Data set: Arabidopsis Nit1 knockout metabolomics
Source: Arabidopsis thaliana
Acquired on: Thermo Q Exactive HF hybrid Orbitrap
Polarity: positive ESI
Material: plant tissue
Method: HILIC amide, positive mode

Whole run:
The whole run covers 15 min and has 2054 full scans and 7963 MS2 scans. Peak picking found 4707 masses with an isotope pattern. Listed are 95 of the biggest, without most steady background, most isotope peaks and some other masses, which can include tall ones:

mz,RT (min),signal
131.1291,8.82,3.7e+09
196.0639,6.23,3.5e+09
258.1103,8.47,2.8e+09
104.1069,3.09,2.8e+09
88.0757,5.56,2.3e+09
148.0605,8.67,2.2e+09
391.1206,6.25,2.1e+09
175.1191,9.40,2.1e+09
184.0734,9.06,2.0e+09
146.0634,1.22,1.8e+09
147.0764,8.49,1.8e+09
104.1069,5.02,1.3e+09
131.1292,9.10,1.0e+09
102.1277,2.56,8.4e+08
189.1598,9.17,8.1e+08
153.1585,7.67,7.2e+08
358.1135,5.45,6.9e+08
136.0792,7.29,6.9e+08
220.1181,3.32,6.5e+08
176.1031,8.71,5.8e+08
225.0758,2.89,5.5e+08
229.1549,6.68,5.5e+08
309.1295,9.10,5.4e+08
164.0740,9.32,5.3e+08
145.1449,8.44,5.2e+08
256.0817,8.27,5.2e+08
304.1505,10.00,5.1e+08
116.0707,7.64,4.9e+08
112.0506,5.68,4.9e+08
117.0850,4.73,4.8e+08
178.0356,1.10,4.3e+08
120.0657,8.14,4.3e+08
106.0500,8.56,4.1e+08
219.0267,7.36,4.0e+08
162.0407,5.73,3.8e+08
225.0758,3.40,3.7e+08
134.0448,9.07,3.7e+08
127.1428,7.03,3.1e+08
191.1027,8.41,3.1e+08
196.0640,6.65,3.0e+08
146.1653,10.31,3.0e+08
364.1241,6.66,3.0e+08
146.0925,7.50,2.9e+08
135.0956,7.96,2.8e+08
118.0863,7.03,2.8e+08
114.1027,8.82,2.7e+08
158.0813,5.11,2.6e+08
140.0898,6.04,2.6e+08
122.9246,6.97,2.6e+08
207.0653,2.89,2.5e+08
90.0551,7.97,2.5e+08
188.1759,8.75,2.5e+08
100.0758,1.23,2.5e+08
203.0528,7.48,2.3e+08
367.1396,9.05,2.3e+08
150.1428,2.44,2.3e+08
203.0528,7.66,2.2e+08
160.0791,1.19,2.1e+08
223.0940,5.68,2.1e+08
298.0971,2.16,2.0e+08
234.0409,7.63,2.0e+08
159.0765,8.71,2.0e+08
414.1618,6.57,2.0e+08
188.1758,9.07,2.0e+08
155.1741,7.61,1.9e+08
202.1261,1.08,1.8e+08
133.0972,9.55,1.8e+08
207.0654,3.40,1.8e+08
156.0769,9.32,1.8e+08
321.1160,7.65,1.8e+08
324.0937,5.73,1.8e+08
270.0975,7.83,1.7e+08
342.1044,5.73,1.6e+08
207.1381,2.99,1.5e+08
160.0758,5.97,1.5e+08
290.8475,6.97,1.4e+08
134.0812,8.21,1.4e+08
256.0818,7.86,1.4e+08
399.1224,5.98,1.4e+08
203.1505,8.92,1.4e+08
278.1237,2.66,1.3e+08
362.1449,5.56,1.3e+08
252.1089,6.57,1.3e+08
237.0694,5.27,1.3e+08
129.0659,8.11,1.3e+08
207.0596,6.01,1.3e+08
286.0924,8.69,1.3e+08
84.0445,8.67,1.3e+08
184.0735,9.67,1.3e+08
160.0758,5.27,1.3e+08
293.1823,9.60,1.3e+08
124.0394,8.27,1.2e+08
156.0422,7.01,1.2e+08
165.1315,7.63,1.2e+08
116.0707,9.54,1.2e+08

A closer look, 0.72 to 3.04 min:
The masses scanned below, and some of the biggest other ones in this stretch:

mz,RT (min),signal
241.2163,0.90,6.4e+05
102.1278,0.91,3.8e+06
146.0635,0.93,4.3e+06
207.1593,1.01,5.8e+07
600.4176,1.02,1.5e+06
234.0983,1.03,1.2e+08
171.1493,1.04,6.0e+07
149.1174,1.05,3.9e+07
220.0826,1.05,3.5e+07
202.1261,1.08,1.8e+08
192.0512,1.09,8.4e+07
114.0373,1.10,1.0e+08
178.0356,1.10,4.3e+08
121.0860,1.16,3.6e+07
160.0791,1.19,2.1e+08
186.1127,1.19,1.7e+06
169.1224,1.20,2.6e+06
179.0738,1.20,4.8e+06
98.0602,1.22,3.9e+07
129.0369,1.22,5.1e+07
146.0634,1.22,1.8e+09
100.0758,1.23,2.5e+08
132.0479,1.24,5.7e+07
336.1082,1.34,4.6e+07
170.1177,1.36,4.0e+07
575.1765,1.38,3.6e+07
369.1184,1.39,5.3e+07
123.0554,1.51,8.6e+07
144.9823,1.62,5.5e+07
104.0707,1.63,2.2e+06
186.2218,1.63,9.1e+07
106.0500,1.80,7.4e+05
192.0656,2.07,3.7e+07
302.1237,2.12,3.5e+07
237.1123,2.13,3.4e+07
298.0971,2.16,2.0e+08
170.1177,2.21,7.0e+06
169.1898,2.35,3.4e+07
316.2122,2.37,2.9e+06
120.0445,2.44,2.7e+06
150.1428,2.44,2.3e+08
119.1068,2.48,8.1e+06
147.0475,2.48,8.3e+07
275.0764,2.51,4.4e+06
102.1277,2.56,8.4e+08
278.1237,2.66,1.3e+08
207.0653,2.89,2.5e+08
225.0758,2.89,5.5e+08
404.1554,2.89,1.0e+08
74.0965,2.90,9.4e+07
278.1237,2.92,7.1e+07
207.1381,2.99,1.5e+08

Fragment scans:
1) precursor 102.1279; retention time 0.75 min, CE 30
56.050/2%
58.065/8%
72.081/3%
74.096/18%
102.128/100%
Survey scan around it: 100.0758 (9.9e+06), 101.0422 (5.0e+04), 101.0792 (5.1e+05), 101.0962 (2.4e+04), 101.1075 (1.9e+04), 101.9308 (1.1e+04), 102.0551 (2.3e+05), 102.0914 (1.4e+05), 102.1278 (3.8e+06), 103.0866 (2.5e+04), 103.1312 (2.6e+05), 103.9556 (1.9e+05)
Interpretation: C6H16N+; most likely C6H15N as [M+H]+. No structure assigned. Confidence 0.92.
Chance of each structure for C6H15N [M+H]+:
- Triethylamine, CCN(CC)CC: 45%
- not listed: 55%
Fragment ions:
- 58.065 C3H8N+ (loss of C3H8)
- 72.081 C4H10N+ (loss of C2H6)
- 74.096 C4H12N+ (loss of C2H4)
- 102.128 C6H16N+ (precursor)

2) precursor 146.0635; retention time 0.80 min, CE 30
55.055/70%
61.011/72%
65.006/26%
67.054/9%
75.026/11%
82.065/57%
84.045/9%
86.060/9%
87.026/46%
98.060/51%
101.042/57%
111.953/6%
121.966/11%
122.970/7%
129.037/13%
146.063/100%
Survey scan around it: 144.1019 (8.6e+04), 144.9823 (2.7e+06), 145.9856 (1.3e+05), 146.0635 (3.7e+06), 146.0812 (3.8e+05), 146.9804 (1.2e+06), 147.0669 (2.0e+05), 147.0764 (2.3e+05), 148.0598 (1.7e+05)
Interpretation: The ion is C6H12NOS+. Confidence 1.00. Class: Sulfoxides.
Fragment ions:
- 55.055 C4H7+ (loss of C2H5NOS)
- 61.011 C2H5S+ (loss of C4H7NO)
- 65.006 CH5OS+ (loss of C5H7N)
- 67.054 C5H7+ (loss of CH5NOS)
- 75.026 C3H7S+ (loss of C3H5NO)
- 82.065 C5H8N+ (loss of CH4OS)
- 84.045 C4H6NO+ (loss of C2H6S)
- 86.060 C4H8NO+ (loss of C2H4S)
- 87.026 C4H7S+ (loss of C2H5NO)
- 98.060 C5H8NO+ (loss of CH4S)
- 101.042 C5H9S+ (loss of CH3NO)
- 129.037 C6H9OS+ (loss of NH3)
- 146.063 C6H12NOS+ (precursor)

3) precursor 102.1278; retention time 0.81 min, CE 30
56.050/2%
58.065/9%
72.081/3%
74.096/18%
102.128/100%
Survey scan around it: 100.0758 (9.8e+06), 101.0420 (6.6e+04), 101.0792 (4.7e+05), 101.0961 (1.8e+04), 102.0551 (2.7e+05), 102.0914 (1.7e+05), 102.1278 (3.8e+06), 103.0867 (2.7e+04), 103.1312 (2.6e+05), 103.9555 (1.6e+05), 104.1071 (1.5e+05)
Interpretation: C6H16N+; most likely C6H15N as [M+H]+. No structure assigned. Confidence 0.92.
Chance of each structure for C6H15N [M+H]+:
- Triethylamine, CCN(CC)CC: 45%
- not listed: 55%
Fragment ions:
- 58.065 C3H8N+ (loss of C3H8)
- 72.081 C4H10N+ (loss of C2H6)
- 74.096 C4H12N+ (loss of C2H4)
- 102.128 C6H16N+ (precursor)

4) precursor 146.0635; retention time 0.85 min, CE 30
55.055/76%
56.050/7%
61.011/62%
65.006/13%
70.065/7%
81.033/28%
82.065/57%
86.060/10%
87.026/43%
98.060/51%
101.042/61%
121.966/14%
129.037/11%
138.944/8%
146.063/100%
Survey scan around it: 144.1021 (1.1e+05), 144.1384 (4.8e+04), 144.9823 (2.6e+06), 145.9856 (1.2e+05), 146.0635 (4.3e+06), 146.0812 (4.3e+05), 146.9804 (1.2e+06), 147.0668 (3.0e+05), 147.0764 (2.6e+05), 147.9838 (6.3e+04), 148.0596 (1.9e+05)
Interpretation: The ion is C6H12NOS+. Confidence 1.00. Class: Sulfoxides.
Fragment ions:
- 55.055 C4H7+ (loss of C2H5NOS)
- 56.050 C3H6N+ (loss of C3H6OS)
- 61.011 C2H5S+ (loss of C4H7NO)
- 65.006 CH5OS+ (loss of C5H7N)
- 70.065 C4H8N+ (loss of C2H4OS)
- 81.033 C5H5O+
- 82.065 C5H8N+ (loss of CH4OS)
- 86.060 C4H8NO+ (loss of C2H4S)
- 87.026 C4H7S+ (loss of C2H5NO)
- 98.060 C5H8NO+ (loss of CH4S)
- 101.042 C5H9S+ (loss of CH3NO)
- 129.037 C6H9OS+ (loss of NH3)
- 146.063 C6H12NOS+ (precursor)

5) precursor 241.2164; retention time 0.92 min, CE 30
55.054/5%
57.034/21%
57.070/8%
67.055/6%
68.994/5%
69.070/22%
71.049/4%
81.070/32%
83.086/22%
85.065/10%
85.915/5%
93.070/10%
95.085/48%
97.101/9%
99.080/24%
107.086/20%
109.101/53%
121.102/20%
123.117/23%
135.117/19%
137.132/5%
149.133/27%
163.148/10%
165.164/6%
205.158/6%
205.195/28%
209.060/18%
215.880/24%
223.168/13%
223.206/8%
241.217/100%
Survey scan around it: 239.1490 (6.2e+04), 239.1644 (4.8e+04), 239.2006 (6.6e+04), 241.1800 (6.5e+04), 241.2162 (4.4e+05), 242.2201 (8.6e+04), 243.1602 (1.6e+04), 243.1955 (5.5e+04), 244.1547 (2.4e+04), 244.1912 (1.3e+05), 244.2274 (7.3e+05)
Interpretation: C15H29O2+; most likely C15H28O2 as [M+H]+. No structure assigned. Confidence 0.85.
Fragment ions:
- 55.054 C4H7+
- 57.034 C3H5O+
- 57.070 C4H9+
- 67.055 C5H7+
- 69.070 C5H9+
- 71.049 C4H7O+
- 81.070 C6H9+
- 83.086 C6H11+
- 85.065 C5H9O+
- 93.070 C7H9+
- 95.085 C7H11+
- 97.101 C7H13+
- 99.080 C6H11O+
- 107.086 C8H11+
- 109.101 C8H13+
- 121.102 C9H13+
- 123.117 C9H15+
- 137.132 C10H17+
- 163.148 C12H19+
- 165.164 C12H21+ (loss of C3H8O2)
- 205.195 C15H25+ (loss of 2 H2O)
- 223.206 C15H27O+ (loss of H2O)
- 241.217 C15H29O2+ (precursor)

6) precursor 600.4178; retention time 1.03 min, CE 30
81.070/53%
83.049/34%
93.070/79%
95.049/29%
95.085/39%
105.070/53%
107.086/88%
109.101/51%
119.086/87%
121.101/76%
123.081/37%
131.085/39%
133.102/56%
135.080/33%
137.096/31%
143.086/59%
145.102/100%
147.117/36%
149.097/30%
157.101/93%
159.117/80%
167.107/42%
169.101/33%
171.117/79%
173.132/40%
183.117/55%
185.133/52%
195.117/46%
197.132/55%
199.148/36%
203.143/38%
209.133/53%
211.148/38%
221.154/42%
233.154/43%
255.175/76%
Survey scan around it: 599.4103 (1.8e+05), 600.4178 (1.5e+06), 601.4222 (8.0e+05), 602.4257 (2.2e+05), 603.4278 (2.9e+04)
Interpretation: Small ions: 173.132 C13H17+, 171.117 C13H15+, 169.101 C13H13+, 167.107 C10H15O2+, 159.117 C12H15+, 157.101 C12H13+, 149.097 C10H13O+, 147.117 C11H15+, 145.102 C11H13+, 143.086 C11H11+, 137.096 C9H13O+, 133.102 C10H13+, 131.085 C10H11+, 123.081 C8H11O+, 121.101 C9H13+, 119.086 C9H11+, 109.101 C8H13+, 107.086 C8H11+, 105.070 C8H9+, 95.085 C7H11+, 95.049 C6H7O+, 93.070 C7H9+, 83.049 C5H7O+, 81.070 C6H9+. Ranked ion formulas (unconfirmed): C36H59NO4P+, score 0.33. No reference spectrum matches.

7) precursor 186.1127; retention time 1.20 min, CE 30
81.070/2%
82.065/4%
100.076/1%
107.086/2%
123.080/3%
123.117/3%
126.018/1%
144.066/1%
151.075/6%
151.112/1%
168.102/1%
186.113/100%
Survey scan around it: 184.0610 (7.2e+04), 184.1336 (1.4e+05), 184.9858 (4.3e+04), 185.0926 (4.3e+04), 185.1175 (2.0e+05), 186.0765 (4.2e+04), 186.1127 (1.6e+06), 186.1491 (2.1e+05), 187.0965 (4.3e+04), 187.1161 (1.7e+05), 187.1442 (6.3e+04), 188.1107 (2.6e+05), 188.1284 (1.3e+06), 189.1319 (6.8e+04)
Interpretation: The ion is C9H16NO3+. Confidence 0.99.
Fragment ions:
- 81.070 C6H9+
- 82.065 C5H8N+
- 100.076 C5H10NO+ (loss of C4H6O2)
- 107.086 C8H11+ (loss of CH5NO3)
- 123.080 C8H11O+ (loss of CH5NO2)
- 144.066 C6H10NO3+ (loss of C3H6)
- 151.075 C9H11O2+ (loss of H2O + NH3)
- 168.102 C9H14NO2+ (loss of H2O)
- 186.113 C9H16NO3+ (precursor)

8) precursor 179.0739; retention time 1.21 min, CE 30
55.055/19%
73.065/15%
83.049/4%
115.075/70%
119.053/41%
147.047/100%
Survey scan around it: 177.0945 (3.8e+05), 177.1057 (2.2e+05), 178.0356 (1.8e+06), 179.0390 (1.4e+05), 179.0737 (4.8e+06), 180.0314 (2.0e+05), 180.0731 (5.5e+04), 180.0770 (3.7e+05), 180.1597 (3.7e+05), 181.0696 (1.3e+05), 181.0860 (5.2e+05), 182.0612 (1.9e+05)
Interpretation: C7H15O3S+; most likely C7H14O3S as [M+H]+. No structure assigned. Confidence 0.99.
Chance of each structure for C7H14O3S [M+H]+:
- methyl 5-methylsulfinylpentanoate, COC(=O)CCCCS(C)=O: 43%
- not listed: 57%
Fragment ions:
- 55.055 C4H7+
- 73.065 C4H9O+
- 83.049 C5H7O+
- 115.075 C6H11O2+ (loss of CH4OS)
- 119.053 C5H11OS+ (loss of C2H4O2)
- 147.047 C6H11O2S+ (loss of CH4O)

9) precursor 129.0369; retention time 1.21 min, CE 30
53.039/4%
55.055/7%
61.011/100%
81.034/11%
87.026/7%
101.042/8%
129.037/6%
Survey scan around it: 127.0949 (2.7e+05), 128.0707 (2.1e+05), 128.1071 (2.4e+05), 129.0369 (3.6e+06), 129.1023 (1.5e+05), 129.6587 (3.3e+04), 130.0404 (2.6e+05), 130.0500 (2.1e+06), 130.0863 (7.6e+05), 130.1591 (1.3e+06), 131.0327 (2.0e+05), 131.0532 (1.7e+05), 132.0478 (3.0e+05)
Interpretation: The ion is C6H9OS+. Confidence 0.99.
Fragment ions:
- 53.039 C4H5+ (loss of C2H4OS)
- 55.055 C4H7+ (loss of C2H2OS)
- 61.011 C2H5S+ (loss of C4H4O)
- 81.034 C5H5O+ (loss of CH4S)
- 87.026 C4H7S+ (loss of C2H2O)
- 101.042 C5H9S+ (loss of CO)
- 129.037 C6H9OS+ (precursor)

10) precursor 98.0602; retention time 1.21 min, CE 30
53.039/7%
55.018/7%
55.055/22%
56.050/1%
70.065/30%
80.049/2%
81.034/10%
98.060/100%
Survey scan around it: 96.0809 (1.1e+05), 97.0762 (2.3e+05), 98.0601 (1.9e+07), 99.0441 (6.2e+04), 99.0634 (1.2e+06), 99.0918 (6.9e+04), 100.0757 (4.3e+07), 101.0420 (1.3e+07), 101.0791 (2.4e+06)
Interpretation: The ion is C5H8NO+. May be an in-source fragment. Confidence 1.00.
Fragment ions:
- 53.039 C4H5+ (loss of CH3NO)
- 55.018 C3H3O+ (loss of C2H5N)
- 55.055 C4H7+ (loss of HNCO)
- 56.050 C3H6N+ (loss of C2H2O)
- 70.065 C4H8N+ (loss of CO)
- 80.049 C5H6N+ (loss of H2O)
- 81.034 C5H5O+ (loss of NH3)
- 98.060 C5H8NO+ (precursor)

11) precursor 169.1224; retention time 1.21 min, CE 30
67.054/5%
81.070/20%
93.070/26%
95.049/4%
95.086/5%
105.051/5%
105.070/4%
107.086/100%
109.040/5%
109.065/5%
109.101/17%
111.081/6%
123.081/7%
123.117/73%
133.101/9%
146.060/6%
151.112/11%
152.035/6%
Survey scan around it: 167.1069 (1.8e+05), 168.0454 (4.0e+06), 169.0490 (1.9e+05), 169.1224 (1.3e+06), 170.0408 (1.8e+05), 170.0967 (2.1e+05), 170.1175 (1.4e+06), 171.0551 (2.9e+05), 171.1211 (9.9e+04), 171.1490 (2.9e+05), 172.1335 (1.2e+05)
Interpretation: C10H17O2+; most likely C10H16O2 as [M+H]+. No structure assigned. Confidence 0.95.
Fragment ions:
- 67.054 C5H7+
- 81.070 C6H9+ (loss of C4H8O2)
- 93.070 C7H9+ (loss of C3H8O2)
- 95.049 C6H7O+ (loss of C4H10O)
- 95.086 C7H11+ (loss of C3H6O2)
- 105.070 C8H9+
- 107.086 C8H11+ (loss of C2H6O2)
- 109.065 C7H9O+ (loss of C3H8O)
- 109.101 C8H13+ (loss of C2H4O2)
- 111.081 C7H11O+ (loss of C3H6O)
- 123.081 C8H11O+ (loss of C2H6O)
- 123.117 C9H15+ (loss of CH2O2)
- 133.101 C10H13+ (loss of 2 H2O)
- 151.112 C10H15O+ (loss of H2O)

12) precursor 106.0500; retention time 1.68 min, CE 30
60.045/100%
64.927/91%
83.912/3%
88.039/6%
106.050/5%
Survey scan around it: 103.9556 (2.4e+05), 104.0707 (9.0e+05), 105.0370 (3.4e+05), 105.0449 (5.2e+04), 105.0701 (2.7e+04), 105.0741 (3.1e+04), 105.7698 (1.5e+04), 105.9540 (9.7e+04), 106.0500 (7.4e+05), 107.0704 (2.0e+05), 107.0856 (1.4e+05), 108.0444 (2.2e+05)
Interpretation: The ion is C3H8NO3+. A better scan would help confirm this. Confidence 0.97.
Chance of each structure for C3H7NO3 [M+H]+:
- SERINE, NC(CO)C(=O)O: 14%
- 2,2-dihydroxy-N-methylacetamide, CNC(=O)C(O)O: 6%
- 1-amino-1,3-dihydroxypropan-2-one, NC(O)C(=O)CO: 5%
- Isoserine, NCC(O)C(=O)O: 5%
- not listed: 70%
Fragment ions:
- 60.045 C2H6NO+ (loss of CH2O2)
- 88.039 C3H6NO2+ (loss of H2O)
- 106.050 C3H8NO3+ (precursor)

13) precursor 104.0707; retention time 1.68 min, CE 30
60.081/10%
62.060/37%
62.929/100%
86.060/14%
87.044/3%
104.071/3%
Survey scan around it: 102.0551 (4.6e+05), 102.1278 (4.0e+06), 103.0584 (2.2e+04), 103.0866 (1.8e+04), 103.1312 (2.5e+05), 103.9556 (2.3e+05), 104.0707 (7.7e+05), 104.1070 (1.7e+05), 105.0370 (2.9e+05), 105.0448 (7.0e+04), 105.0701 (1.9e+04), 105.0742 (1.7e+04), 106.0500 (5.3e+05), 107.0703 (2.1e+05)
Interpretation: The ion is C4H10NO2+.

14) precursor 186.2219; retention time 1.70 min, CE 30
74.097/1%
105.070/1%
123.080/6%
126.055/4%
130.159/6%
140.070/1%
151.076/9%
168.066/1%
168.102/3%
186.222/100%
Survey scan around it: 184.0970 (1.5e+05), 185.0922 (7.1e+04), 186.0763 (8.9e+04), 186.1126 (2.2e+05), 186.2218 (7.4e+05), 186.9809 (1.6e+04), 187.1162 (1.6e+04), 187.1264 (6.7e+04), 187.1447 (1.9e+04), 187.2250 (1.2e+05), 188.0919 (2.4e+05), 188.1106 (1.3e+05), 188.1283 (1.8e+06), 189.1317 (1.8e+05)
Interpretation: The ion is C12H28N+.

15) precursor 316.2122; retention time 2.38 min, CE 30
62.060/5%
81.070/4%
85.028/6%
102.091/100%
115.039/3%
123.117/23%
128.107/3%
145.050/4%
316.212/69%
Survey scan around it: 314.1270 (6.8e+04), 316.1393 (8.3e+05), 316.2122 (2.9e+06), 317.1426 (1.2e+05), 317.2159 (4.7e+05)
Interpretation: C16H30NO5+; most likely C16H29NO5 as [M+H]+. No structure assigned. Confidence 0.90.
Chance of each structure for C16H29NO5 [M+H]+:
- COC(=O)CCC(=O)OCCN1C(C)(C)CC(O)CC1(C)C: 11%
- CC1(C)CC(OC(=O)CCCC(=O)O)CC(C)(C)N1CCO (in silico): 3%
- COC(=O)CCC(=O)OC1CC(C)(C)N(CCO)C(C)(C)C1 (in silico): 3%
- not listed: 83%
Fragment ions:
- 62.060 C2H8NO+
- 85.028 C4H5O2+
- 102.091 C5H12NO+
- 123.117 C9H15+
- 145.050 C6H9O4+
- 316.212 C16H30NO5+ (precursor)

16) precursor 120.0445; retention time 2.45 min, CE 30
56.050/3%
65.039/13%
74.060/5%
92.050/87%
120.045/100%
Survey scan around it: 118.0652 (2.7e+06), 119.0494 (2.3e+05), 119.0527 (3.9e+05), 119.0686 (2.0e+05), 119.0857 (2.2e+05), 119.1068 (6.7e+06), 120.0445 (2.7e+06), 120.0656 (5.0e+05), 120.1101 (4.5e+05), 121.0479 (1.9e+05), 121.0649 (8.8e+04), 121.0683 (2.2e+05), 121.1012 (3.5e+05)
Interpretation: The ion is C7H6NO+. Confidence 1.00.
Fragment ions:
- 65.039 C5H5+ (loss of C2HNO)
- 92.050 C6H6N+ (loss of CO)
- 120.045 C7H6NO+ (precursor)

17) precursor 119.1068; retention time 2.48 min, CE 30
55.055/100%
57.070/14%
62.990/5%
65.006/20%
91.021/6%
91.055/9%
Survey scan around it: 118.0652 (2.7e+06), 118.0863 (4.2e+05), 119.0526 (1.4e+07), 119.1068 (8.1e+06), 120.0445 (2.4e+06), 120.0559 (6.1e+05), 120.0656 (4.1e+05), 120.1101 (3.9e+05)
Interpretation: C6H15O2+; most likely C6H14O2 as [M+H]+. No structure assigned. Confidence 1.00. Class: Organooxygen compounds.
Chance of each structure for C6H14O2 [M+H]+:
- 1,6-hexanediol, OCCCCCCO: 35%
- 4-Methyl-1,2-dihydroxypentane, CC(C)CC(O)CO: 7%
- 1,2-Hexanediol, CCCCC(O)CO: 5%
- not listed: 53%
Fragment ions:
- 55.055 C4H7+
- 57.070 C4H9+ (loss of C2H6O2)

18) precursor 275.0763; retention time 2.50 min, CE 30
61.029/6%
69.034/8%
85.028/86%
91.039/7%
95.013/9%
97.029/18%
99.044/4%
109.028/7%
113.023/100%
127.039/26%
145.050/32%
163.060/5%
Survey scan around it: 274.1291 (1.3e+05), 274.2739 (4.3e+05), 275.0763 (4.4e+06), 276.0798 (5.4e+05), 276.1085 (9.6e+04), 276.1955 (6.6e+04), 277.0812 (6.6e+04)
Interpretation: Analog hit: 2-methyl-3-[(2S,3R,4S,5S,6R)-3,4,5-trihydroxy-6-(hydroxymethyl)oxan-2-yl]oxypyran-4-one | Cc1occc(=O)c1OC1OC(CO)C(O)C(O)C1O | [M+H]+ | delta -14.0157 | -CH2. 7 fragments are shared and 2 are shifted. That gives C11H14O8 ([M+H]+). Treat the relationship as a lead only.
Fragment ions:
- 61.029 C2H5O2+
- 69.034 C4H5O+
- 85.028 C4H5O2+
- 91.039 C3H7O3+
- 95.013 C5H3O2+
- 97.029 C5H5O2+
- 109.028 C6H5O2+
- 113.023 C5H5O3+
- 127.039 C6H7O3+
- 145.050 C6H9O4+

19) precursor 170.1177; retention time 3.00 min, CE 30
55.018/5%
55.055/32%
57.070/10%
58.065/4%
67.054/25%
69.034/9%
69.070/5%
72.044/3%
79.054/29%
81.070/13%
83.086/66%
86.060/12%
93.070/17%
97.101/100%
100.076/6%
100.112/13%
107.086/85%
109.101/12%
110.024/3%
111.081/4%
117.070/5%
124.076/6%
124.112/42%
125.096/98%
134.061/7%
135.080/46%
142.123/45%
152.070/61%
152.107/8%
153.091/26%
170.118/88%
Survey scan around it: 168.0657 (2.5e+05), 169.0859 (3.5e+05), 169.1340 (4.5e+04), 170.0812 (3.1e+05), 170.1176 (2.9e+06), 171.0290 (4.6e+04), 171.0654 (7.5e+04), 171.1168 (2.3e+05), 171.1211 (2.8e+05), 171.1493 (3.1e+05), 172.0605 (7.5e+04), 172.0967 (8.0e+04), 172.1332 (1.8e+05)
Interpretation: The ion is C9H16NO2+. Confidence 1.00.
Fragment ions:
- 55.018 C3H3O+
- 55.055 C4H7+
- 57.070 C4H9+
- 58.065 C3H8N+
- 67.054 C5H7+
- 69.034 C4H5O+
- 69.070 C5H9+
- 79.054 C6H7+ (loss of C3H9NO2)
- 81.070 C6H9+ (loss of C3H7NO2)
- 83.086 C6H11+ (loss of C3H5NO2)
- 86.060 C4H8NO+ (loss of C5H8O)
- 93.070 C7H9+ (loss of C2H7NO2)
- 97.101 C7H13+ (loss of C2H3NO2)
- 100.076 C5H10NO+ (loss of C4H6O)
- 100.112 C6H14N+ (loss of C3H2O2)
- 107.086 C8H11+ (loss of CH5NO2)
- 109.101 C8H13+ (loss of CH3NO2)
- 117.070 C9H9+ (loss of 2 H2O + NH3)
- 124.076 C7H10NO+ (loss of C2H6O)
- 124.112 C8H14N+ (loss of CH2O2)
- 125.096 C8H13O+ (loss of CH3NO)
- 135.080 C9H11O+ (loss of H2O + NH3)
- 142.123 C8H16NO+ (loss of CO)
- 152.107 C9H14NO+ (loss of H2O)
- 153.091 C9H13O2+ (loss of NH3)
- 170.118 C9H16NO2+ (precursor)

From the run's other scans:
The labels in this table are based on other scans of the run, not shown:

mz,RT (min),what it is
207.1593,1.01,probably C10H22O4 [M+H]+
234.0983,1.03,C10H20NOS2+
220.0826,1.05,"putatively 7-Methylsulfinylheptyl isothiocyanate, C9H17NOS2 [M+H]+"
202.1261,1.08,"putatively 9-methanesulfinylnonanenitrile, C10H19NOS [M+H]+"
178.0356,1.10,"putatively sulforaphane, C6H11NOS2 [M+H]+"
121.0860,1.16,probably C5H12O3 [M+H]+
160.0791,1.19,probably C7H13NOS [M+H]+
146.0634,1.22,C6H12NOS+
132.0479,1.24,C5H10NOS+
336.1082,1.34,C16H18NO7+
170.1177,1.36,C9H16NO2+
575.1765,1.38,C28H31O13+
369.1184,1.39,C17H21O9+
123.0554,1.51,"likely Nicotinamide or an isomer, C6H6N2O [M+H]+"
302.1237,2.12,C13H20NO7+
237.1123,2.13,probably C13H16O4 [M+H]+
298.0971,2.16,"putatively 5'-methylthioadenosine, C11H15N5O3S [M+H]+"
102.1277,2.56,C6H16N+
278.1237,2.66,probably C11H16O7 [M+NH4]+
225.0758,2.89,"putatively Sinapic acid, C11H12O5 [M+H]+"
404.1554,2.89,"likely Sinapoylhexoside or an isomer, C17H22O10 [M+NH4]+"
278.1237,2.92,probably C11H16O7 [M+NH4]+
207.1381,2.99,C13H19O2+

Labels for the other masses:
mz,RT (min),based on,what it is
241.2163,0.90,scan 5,probably C15H28O2 [M+H]+
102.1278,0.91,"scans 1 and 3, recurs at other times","probably C6H15N [M+H]+ (perhaps background, or a peak's tail)"
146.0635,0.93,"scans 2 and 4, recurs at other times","C6H12NOS+ (perhaps background, or a peak's tail)"
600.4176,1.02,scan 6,unlabelled
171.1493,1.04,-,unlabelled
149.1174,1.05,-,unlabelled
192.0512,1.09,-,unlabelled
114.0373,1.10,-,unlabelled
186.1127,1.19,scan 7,C9H16NO3+
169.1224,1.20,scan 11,probably C10H16O2 [M+H]+
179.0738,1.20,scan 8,probably C7H14O3S [M+H]+
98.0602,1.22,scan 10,C5H8NO+
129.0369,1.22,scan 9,C6H9OS+
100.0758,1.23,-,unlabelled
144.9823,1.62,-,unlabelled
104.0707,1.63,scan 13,probably C4H10NO2+
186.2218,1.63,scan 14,probably C12H28N+
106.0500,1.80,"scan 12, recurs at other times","probably C3H8NO3+ (perhaps background, or a peak's tail)"
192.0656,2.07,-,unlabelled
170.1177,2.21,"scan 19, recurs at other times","C9H16NO2+ (perhaps background, or a peak's tail)"
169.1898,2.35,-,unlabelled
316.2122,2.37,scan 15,probably C16H29NO5 [M+H]+
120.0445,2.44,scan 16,C7H6NO+
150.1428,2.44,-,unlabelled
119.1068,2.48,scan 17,probably C6H14O2 [M+H]+
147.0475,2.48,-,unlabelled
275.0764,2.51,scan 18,probably C11H14O8 [M+H]+
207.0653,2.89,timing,probably [M+H-H2O]+ of the molecule that gives 225.0758 (putatively Sinapic acid)
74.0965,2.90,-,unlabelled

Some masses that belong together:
- At 2.89 min, 2 masses probably come from one molecule, putatively Sinapic acid (C11H12O5): 225.0758 [M+H]+ and 207.0653 [M+H-H2O]+.